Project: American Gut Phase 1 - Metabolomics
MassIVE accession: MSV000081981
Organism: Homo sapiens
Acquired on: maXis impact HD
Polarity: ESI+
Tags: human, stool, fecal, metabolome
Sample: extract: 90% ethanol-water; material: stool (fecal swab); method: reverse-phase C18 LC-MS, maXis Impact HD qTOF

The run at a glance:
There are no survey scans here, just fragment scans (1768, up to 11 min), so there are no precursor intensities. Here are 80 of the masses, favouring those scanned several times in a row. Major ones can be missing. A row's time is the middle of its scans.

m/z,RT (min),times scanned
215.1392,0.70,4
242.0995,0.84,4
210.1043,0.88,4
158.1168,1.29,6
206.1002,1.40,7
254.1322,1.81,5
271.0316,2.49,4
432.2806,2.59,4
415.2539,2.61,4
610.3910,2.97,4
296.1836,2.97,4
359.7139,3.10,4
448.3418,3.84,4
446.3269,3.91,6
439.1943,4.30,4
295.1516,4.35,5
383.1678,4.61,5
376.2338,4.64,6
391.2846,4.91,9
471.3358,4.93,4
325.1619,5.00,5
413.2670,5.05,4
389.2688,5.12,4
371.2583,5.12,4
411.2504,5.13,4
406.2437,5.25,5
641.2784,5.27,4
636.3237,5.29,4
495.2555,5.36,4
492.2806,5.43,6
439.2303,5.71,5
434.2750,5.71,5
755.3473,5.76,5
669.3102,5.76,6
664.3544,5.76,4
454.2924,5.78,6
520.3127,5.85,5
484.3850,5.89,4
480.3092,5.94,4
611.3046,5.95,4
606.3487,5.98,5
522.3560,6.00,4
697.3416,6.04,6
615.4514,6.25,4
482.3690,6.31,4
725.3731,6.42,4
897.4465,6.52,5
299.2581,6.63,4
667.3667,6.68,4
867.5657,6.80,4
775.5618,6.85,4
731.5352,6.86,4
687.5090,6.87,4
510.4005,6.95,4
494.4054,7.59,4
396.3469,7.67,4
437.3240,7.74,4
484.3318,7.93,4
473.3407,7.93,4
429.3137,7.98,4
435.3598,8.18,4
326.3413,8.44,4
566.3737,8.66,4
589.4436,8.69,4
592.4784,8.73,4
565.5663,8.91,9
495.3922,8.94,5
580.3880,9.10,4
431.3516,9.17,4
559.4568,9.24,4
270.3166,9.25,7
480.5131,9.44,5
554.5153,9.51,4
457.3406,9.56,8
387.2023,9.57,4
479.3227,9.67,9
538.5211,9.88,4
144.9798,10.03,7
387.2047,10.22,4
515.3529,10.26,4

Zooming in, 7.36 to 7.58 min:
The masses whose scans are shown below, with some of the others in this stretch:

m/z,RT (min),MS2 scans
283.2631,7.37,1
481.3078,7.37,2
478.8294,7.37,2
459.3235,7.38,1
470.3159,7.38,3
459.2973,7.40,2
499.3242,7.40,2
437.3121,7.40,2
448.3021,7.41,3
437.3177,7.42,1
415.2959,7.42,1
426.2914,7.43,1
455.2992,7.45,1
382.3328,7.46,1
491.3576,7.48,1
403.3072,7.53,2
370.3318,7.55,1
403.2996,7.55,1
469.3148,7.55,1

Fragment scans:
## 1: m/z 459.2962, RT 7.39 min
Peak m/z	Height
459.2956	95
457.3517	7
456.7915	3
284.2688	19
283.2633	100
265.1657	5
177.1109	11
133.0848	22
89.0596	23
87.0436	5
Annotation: Best ion formula, uncertain: C28H40N2NaO2+. Another ion of the same compound would help confirm this. (p = 0.69).
Peaks:
  m/z 87.0436 C4H7O2+
  m/z 265.1657 C16H22N2Na+
  m/z 283.2633 C18H35O2+
  m/z 459.2956 precursor

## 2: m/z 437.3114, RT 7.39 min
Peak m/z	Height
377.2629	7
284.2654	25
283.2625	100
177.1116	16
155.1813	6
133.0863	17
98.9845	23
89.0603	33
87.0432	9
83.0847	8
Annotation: Best ion formula, uncertain: C22H45O8+. This scan alone may not settle the call. (p = 0.77).
Peaks:
  m/z 83.0847 C6H11+
  m/z 87.0432 C4H7O2+
  m/z 89.0603 C4H9O2+
  m/z 283.2625 C18H35O2+

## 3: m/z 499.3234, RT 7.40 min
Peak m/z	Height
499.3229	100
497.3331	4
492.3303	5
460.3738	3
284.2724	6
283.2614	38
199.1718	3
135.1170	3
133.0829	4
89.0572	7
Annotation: Fragments with one fitting formula: 135.1170 C10H15+.

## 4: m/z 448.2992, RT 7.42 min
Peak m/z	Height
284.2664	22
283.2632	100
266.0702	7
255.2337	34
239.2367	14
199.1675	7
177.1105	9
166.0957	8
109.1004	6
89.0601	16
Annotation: Fragments with one fitting formula: 109.1004 C8H13+, 89.0601 C4H9O2+. Possible markers: 89.0601 (polyethylene glycol unit).

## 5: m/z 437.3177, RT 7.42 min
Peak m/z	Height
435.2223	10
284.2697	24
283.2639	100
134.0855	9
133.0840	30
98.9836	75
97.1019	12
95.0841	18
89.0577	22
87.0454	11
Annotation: Best ion formula, uncertain: C28H41N2O2+. This scan alone may not settle the call.

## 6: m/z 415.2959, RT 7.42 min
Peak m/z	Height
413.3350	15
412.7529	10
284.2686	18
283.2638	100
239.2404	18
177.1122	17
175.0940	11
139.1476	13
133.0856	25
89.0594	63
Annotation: Fragments with one fitting formula: 139.1476 C10H19+, 89.0594 C4H9O2+. Possible markers: 89.0594 (polyethylene glycol unit).

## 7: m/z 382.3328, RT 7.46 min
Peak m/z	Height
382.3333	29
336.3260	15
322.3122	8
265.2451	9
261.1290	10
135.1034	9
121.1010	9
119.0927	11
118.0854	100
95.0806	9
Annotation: Likely the lipid FA 18:1 amide of valine (C23H43NO3, [M+H]+). (p = 0.77).
Peaks:
  m/z 118.0854 C5H12NO2+
  m/z 121.1010 C9H13+
  m/z 336.3260 C22H42NO+
  m/z 382.3333 precursor

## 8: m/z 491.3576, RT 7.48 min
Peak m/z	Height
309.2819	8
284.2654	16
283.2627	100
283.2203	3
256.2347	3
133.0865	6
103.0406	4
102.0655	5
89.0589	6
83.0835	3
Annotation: [M+H]+ of C26H50O8; a weak lead is CCCCCCCCCCCCCCCC(=O)OCCOCCOCCOCCOCC(=O)O or something close to it. This scan alone may not settle the call. (p = 0.67).
Peaks:
  m/z 89.0589 C4H9O2+
  m/z 283.2627 C18H35O2+

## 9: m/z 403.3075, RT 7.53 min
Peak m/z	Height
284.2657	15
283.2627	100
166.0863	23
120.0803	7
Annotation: Best ion formula, uncertain: C22H43O6+. This scan alone may not settle the call. (p = 0.86).
Peaks:
  m/z 283.2627 C18H35O2+
Chance of each structure for C22H42O6 [M+H]+:
  Span 40, CCCCCCCCCCCCCCCC(=O)OCC(O)C1OCC(O)C1O 27%
  2-[2-(2-hexadecanoyloxyethoxy)ethoxy]acetic acid, CCCCCCCCCCCCCCCC(=O)OCCOCCOCC(=O)O 5%
  not listed 68%

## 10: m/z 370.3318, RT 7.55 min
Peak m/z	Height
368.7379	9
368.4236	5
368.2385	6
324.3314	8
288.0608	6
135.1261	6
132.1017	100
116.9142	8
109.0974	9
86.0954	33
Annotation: Ion formula C22H44NO3+; adduct and structure open. This scan alone may not settle the call. (p = 0.98).
Peaks:
  m/z 86.0954 C5H12N+
  m/z 132.1017 C6H14NO2+

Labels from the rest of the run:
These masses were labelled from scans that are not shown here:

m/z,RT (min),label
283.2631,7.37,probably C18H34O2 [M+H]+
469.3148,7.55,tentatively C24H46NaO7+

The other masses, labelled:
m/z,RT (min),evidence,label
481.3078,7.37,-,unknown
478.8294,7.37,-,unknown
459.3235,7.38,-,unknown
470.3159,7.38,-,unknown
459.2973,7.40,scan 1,tentatively C28H40N2NaO2+
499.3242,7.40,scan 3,unknown
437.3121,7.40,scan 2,tentatively C22H45O8+
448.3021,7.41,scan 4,unknown
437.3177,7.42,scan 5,tentatively C28H41N2O2+
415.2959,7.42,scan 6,unknown
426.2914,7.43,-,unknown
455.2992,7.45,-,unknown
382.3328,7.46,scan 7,"likely FA 18:1 amide of valine, C23H43NO3 [M+H]+"
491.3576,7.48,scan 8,"tentatively CCCCCCCCCCCCCCCC(=O)OCCOCCOCCOCCOCC(=O)O or an isomer, C26H50O8 [M+H]+, usually a lab contaminant"
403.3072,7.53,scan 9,tentatively C22H43O6+
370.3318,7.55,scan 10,probably C22H44NO3+
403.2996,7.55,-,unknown